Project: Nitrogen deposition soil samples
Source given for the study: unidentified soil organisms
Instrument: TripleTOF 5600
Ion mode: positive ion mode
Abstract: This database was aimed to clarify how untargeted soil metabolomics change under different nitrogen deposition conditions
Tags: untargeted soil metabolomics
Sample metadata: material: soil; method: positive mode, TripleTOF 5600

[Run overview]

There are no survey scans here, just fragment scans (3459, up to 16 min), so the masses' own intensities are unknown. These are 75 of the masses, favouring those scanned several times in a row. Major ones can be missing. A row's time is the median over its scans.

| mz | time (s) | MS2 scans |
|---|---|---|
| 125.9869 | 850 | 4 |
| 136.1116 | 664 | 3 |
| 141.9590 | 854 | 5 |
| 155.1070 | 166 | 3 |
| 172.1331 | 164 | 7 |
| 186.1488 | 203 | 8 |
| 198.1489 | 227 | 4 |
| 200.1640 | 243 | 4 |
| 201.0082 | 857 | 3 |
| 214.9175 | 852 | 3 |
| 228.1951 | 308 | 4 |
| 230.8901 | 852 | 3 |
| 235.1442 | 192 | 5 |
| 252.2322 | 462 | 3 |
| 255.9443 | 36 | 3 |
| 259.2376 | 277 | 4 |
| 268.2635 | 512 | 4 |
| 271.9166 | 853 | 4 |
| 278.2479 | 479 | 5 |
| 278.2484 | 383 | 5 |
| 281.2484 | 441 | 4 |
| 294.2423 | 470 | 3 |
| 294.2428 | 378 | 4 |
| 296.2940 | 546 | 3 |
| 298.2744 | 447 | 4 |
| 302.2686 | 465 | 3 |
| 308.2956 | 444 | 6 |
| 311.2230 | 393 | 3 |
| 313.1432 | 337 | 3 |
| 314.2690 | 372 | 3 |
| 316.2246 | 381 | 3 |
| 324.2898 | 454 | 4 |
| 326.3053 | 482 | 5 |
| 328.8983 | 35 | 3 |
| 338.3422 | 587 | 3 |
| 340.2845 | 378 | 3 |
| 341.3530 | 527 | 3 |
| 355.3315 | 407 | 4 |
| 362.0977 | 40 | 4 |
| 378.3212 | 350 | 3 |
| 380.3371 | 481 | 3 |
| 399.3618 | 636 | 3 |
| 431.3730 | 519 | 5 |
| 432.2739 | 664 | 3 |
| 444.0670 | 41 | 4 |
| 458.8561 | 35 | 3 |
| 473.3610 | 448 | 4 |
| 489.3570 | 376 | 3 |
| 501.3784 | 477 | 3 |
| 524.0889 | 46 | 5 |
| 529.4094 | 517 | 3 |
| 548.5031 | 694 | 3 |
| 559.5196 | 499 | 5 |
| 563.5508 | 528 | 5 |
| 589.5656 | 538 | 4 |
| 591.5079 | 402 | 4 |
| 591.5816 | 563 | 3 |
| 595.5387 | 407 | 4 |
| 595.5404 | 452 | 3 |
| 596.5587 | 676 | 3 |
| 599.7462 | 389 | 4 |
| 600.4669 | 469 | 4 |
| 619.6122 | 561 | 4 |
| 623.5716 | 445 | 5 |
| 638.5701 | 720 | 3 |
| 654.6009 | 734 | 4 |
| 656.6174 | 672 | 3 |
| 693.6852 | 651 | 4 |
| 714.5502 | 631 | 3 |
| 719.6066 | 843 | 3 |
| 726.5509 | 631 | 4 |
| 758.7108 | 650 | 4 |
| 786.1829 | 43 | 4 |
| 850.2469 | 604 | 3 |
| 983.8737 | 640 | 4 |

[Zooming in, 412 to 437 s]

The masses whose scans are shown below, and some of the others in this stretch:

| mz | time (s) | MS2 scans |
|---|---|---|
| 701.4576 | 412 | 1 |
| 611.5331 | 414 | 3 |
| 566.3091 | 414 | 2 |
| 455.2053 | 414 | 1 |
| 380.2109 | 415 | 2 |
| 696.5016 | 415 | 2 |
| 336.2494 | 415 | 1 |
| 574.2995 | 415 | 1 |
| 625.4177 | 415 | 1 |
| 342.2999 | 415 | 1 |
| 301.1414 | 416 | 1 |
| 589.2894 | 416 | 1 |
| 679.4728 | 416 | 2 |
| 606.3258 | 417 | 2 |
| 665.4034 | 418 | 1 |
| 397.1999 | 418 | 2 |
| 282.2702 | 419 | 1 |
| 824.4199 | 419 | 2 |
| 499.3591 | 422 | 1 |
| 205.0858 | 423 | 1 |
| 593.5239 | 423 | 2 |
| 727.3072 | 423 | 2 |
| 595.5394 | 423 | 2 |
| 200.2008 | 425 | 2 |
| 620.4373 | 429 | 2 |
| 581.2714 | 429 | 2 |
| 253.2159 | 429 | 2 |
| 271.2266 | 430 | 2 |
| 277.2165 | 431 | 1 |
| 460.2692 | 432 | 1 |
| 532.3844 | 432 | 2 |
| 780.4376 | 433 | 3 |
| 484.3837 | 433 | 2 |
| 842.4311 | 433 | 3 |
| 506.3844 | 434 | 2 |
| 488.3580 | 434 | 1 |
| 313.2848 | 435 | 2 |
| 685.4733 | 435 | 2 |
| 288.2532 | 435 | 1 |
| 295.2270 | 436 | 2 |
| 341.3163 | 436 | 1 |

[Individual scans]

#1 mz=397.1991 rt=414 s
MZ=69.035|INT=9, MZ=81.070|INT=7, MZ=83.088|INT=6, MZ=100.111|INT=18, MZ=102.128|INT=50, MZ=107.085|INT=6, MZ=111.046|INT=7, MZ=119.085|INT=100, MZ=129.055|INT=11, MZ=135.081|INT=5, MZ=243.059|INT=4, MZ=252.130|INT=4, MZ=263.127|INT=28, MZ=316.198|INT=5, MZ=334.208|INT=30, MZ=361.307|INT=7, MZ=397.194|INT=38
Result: C24H29O5+; most likely C24H28O5 as [M+H]+. No structure assigned. A better scan would help confirm this. Confidence 0.74.
Assigned peaks:
69.035 C4H5O+
81.070 C6H9+
107.085 C8H11+
119.085 C9H11+
129.055 C6H9O3+
135.081 C9H11O+
263.127 C15H19O4+
Structure candidates for C24H30O6 [M+H-H2O]+, most likely first:
Dimethyldibenzylidene sorbitol, Cc1ccc(C2OC3COC(c4ccc(C)c(C)c4)OC3C(C(O)CO)O2)cc1C: 0.15
Cc1ccc(C)c(C2OC3COC(c4cc(C)ccc4C)OC3C(C(O)CO)O2)c1: 0.03
something else: 0.82

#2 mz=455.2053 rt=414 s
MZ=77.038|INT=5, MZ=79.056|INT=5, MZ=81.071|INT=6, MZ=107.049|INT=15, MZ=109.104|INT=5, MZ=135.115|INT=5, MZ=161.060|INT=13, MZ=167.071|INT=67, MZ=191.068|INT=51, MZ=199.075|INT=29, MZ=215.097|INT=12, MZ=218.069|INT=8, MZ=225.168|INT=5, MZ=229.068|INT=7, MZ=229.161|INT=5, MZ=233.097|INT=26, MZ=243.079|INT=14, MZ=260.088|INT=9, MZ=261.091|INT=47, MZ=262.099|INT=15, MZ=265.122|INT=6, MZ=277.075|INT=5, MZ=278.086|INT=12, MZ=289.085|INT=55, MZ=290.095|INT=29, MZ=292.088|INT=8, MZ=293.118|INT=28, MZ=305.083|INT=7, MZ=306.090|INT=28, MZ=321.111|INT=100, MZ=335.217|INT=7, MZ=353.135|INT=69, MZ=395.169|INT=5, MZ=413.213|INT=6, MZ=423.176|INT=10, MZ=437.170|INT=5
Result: Ion formula probably C26H31O7+. Confidence 0.82.
Assigned peaks:
77.038 C6H5+
81.071 C6H9+
107.049 C7H7O+
161.060 C10H9O2+
167.071 C9H11O3+
199.075 C13H11O2+
233.097 C17H13O+
243.079 C18H11O+
261.091 C18H13O2+
262.099 C18H14O2+•
265.122 C18H17O2+
290.095 C19H14O3+•
293.118 C19H17O3+
306.090 C19H14O4+•
321.111 C20H17O4+

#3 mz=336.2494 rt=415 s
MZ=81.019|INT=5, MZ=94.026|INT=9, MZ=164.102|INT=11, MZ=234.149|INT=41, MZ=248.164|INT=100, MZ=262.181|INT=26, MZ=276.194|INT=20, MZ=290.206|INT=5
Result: Tentative formulas, best first: C15H34N3O5+, score 0.27. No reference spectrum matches.

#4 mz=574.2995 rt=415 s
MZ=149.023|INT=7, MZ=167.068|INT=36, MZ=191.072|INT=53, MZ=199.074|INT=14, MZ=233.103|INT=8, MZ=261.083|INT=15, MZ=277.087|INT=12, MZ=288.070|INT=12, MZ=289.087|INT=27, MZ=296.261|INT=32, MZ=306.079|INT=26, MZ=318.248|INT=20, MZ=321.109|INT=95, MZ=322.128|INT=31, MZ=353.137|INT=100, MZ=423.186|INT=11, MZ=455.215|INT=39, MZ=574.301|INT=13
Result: The ion is C31H44NO9+. Confidence 0.98.
Assigned peaks:
149.023 C8H5O3+
191.072 C11H11O3+
233.103 C10H17O6+
261.083 C10H15NO7+•
277.087 C18H13O3+
289.087 C19H13O3+
296.261 C18H34NO2+
306.079 C18H12NO4+
321.109 C12H19NO9+•
322.128 C16H20NO6+
353.137 C21H21O5+
455.215 C22H33NO9+•
574.301 precursor

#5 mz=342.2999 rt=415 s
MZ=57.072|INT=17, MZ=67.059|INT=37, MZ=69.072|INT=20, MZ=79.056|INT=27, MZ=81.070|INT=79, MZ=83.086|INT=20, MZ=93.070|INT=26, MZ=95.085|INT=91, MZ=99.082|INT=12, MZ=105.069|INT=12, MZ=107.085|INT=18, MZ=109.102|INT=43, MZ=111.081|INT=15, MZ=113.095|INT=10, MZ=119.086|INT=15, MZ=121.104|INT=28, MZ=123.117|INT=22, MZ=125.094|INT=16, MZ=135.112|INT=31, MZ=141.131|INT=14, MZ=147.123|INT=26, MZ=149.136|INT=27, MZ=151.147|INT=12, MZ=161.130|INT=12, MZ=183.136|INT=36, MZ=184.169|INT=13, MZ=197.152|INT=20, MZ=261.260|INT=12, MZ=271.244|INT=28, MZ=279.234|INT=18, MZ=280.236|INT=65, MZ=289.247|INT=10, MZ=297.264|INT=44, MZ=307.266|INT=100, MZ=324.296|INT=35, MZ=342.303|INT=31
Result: Ion formula probably C20H40NO3+. A better scan would help confirm this. Confidence 0.83.
Assigned peaks:
81.070 C6H9+
83.086 C6H11+
93.070 C7H9+
95.085 C7H11+
105.069 C8H9+
107.085 C8H11+
109.102 C8H13+
111.081 C7H11O+
113.095 C7H13O+
119.086 C9H11+
123.117 C9H15+
151.147 C11H19+
261.260 C19H33+
271.244 C20H31+
279.234 C18H31O2+
307.266 C20H35O2+
342.303 precursor

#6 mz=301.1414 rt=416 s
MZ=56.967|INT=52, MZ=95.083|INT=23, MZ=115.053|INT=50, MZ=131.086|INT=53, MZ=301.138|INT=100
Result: The ion is C16H22NaO4+. Confidence 0.91.
Assigned peaks:
131.086 C10H11+
Structure candidates for C16H22O4 [M+Na]+, most likely first:
diethyl 2-ethyl-2-(4-methylphenyl)propanedioate, CCOC(=O)C(CC)(C(=O)OCC)c1ccc(C)cc1: 0.13
something else: 0.87

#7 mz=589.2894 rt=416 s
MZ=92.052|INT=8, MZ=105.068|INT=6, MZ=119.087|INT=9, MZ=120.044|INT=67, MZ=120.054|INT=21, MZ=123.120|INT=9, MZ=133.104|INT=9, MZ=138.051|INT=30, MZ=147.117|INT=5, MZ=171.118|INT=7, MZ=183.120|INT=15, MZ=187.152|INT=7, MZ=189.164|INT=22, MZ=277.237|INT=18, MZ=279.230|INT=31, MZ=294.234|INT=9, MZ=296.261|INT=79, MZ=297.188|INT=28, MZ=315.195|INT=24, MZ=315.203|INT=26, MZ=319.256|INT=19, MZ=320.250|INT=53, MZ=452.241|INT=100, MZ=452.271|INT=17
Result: By mass alone: 171.118 C13H15+, 119.087 C9H11+. No formula scored well. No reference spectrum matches.

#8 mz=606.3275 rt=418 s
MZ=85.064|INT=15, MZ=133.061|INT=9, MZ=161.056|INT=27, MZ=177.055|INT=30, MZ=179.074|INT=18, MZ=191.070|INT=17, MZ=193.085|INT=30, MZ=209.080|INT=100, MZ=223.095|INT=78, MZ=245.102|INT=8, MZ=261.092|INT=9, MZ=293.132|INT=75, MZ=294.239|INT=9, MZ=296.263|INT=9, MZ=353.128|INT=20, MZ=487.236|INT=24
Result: C32H48NO10+; most likely C32H44O10 as [M+NH4]+. No structure assigned. A better scan would help confirm this. Confidence 0.88.
Assigned peaks:
85.064 C5H9O+
177.055 C10H9O3+
179.074 C13H9N+•
191.070 C11H11O3+
193.085 C11H13O3+
209.080 C11H13O4+
245.102 C11H17O6+
261.092 C18H13O2+
293.132 C23H17+
487.236 C27H35O8+
Structure candidates for C32H44O10 [M+NH4]+, most likely first:
COc1cc(C(OC)C(COC(=O)CC(C)C)Oc2c(OC)cc(C=CCOC(=O)CC(C)C)cc2OC)ccc1O (in silico): 0.12
COc1cc(C=CCOC(=O)CC(C)C)ccc1OC(COC(=O)CC(C)C)C(OC)c1cc(OC)c(O)c(OC)c1 (in silico): 0.03
something else: 0.85

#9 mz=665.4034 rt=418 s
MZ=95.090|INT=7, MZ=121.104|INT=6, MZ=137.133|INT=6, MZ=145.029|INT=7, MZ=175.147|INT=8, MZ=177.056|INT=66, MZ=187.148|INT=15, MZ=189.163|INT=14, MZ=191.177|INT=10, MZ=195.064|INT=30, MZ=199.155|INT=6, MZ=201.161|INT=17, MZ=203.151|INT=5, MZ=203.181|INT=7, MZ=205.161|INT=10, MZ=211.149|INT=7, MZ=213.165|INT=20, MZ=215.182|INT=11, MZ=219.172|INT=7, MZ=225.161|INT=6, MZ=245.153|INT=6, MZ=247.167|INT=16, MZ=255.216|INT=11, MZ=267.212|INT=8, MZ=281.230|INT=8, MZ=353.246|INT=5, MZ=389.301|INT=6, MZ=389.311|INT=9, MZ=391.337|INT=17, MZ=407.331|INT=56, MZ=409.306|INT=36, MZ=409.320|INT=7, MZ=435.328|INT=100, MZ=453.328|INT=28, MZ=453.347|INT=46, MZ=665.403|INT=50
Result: C40H57O8+; most likely C40H56O8 as [M+H]+. No structure assigned. Confidence 0.92.
Assigned peaks:
137.133 C10H17+
145.029 C9H5O2+
177.056 C10H9O3+
187.148 C14H19+
189.163 C14H21+
195.064 C10H11O4+
203.181 C15H23+
211.149 C16H19+
213.165 C16H21+
215.182 C16H23+
245.153 C16H21O2+
267.212 C20H27+
353.246 C24H33O2+
391.337 C29H43+
407.331 C29H43O+
409.320 C21H45O7+
435.328 C30H43O2+
665.403 precursor
Structure candidates for C40H56O8 [M+H]+, most likely first:
3-O-trans-Feruloyleuscaphic acid, COc1cc(C=CC(=O)OC2C(O)CC3(C)C(CCC4(C)C3CC=C3C5C(C(=O)O)(CCC(C)C5(C)O)CCC34C)C2(C)C)ccc1O: 0.08
COc1cc(C=CC(=O)OCC2(C)C(O)CCC3(C)C2CCC2(C)C3CC=C3C4C(C(=O)O)(CCC(C)C4(C)O)CCC32C)ccc1O: 0.04
something else: 0.88

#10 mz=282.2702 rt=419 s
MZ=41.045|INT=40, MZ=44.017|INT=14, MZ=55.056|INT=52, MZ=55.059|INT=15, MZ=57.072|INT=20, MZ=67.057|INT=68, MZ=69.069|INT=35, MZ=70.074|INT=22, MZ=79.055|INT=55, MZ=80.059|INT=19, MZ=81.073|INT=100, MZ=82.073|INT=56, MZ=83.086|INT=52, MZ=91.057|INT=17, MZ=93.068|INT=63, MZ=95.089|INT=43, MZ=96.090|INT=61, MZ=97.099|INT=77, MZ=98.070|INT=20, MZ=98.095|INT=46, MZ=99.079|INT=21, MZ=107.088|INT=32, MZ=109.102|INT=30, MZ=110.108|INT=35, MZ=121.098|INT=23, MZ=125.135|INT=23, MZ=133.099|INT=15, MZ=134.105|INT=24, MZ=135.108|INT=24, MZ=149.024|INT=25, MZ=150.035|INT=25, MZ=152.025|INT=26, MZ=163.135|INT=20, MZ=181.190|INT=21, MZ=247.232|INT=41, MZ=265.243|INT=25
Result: The ion is C18H34NO+. The selected precursor is its M+2 isotope peak.

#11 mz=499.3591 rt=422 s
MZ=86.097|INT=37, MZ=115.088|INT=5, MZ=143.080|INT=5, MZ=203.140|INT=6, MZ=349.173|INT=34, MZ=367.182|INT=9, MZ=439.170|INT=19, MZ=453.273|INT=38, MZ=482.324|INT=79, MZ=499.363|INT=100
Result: By mass alone: 115.088 C5H11N2O+, 86.097 C5H12N+. Commonly read as 86.097 (leucine or isoleucine immonium), though other structures fit. No formula scored well. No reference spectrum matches.

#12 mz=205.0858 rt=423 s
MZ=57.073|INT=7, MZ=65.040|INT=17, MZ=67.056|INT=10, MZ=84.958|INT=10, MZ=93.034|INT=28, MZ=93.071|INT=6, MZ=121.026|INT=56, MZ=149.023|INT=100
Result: The ion is C12H13O3+. Confidence 1.00.
Assigned peaks:
65.040 C5H5+
93.034 C6H5O+
93.071 C7H9+
149.023 C8H5O3+

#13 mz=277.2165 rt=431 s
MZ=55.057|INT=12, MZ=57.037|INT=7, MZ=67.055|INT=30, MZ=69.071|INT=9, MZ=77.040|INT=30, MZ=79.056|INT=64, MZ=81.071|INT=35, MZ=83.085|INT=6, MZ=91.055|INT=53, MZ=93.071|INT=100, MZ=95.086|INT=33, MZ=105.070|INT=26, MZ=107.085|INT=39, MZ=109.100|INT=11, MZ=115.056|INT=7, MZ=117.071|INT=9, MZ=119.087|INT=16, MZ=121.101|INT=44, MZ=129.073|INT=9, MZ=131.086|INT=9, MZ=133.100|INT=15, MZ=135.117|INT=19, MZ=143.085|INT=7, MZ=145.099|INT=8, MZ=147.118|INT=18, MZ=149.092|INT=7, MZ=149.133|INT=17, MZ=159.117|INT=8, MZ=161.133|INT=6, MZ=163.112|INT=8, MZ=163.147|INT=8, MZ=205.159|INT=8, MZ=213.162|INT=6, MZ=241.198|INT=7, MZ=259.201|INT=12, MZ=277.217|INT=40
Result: The ion is C18H29O2+. Confidence 1.00.
Assigned peaks:
67.055 C5H7+
69.071 C5H9+
77.040 C6H5+
79.056 C6H7+
81.071 C6H9+
83.085 C6H11+
91.055 C7H7+
93.071 C7H9+
95.086 C7H11+
105.070 C8H9+
107.085 C8H11+
109.100 C8H13+
117.071 C9H9+
119.087 C9H11+
121.101 C9H13+
131.086 C10H11+
135.117 C10H15+
143.085 C11H11+
147.118 C11H15+
149.133 C11H17+
159.117 C12H15+
161.133 C12H17+
163.112 C11H15O+
205.159 C14H21O+
241.198 C18H25+
277.217 precursor

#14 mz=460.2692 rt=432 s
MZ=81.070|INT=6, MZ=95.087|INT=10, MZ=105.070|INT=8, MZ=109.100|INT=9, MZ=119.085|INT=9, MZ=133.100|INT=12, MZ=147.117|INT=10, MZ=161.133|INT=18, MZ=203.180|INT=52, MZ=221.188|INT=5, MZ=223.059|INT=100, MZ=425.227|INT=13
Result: The ion is C26H38NO6+.

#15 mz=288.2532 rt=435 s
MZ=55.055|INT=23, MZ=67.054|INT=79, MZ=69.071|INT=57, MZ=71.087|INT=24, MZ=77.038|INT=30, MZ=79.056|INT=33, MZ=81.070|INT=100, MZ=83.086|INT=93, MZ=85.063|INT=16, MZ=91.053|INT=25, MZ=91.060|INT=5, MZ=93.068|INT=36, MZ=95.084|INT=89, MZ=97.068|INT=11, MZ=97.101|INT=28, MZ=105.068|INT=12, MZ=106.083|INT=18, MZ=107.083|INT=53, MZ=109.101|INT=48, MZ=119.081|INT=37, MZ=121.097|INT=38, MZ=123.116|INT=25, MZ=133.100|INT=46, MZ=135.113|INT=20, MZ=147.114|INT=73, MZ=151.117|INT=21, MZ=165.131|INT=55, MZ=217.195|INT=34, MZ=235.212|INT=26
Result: The ion is C16H34NO3+. Confidence 0.96.
Assigned peaks:
55.055 C4H7+
67.054 C5H7+
69.071 C5H9+
77.038 C6H5+
79.056 C6H7+
81.070 C6H9+
83.086 C6H11+
97.101 C7H13+
109.101 C8H13+
123.116 C9H15+
133.100 C10H13+
217.195 C16H25+

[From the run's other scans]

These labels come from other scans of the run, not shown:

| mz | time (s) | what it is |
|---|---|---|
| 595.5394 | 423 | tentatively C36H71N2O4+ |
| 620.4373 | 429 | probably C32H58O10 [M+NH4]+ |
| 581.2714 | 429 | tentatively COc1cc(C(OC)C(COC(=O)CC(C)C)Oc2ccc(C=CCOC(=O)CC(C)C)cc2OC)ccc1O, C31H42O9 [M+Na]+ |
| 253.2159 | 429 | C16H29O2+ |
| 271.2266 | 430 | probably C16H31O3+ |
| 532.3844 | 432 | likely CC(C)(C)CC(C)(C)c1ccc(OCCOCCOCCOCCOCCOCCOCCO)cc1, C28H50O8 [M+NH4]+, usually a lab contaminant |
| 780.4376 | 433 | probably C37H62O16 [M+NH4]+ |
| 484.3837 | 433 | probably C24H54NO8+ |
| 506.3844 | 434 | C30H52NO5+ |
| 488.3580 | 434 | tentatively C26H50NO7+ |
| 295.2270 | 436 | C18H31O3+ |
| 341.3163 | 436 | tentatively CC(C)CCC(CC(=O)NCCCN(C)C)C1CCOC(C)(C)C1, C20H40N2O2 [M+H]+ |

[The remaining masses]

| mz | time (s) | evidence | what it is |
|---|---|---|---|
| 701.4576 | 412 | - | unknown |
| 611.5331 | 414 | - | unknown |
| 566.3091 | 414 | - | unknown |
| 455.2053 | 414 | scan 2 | tentatively C26H31O7+ |
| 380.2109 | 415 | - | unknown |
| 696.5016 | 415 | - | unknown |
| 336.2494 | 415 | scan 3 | unknown |
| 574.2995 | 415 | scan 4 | C31H44NO9+ |
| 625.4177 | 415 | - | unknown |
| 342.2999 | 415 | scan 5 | tentatively C20H40NO3+ |
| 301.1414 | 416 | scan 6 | C16H22NaO4+ |
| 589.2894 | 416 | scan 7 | unknown |
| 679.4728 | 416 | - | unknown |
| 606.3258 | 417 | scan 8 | probably C32H44O10 [M+NH4]+ |
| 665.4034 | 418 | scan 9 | probably C40H56O8 [M+H]+ |
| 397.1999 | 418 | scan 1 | probably C24H28O5 [M+H]+ |
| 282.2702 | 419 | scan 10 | perhaps an isotope peak of C18H34NO+ |
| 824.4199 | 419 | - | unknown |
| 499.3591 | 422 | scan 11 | unknown |
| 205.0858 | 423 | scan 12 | C12H13O3+ |
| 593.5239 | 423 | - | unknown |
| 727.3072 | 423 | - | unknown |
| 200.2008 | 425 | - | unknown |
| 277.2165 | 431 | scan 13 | C18H29O2+ |
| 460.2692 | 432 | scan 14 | probably C26H38NO6+ |
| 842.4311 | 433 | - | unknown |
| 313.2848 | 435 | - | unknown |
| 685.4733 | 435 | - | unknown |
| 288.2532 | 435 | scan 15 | C16H34NO3+ |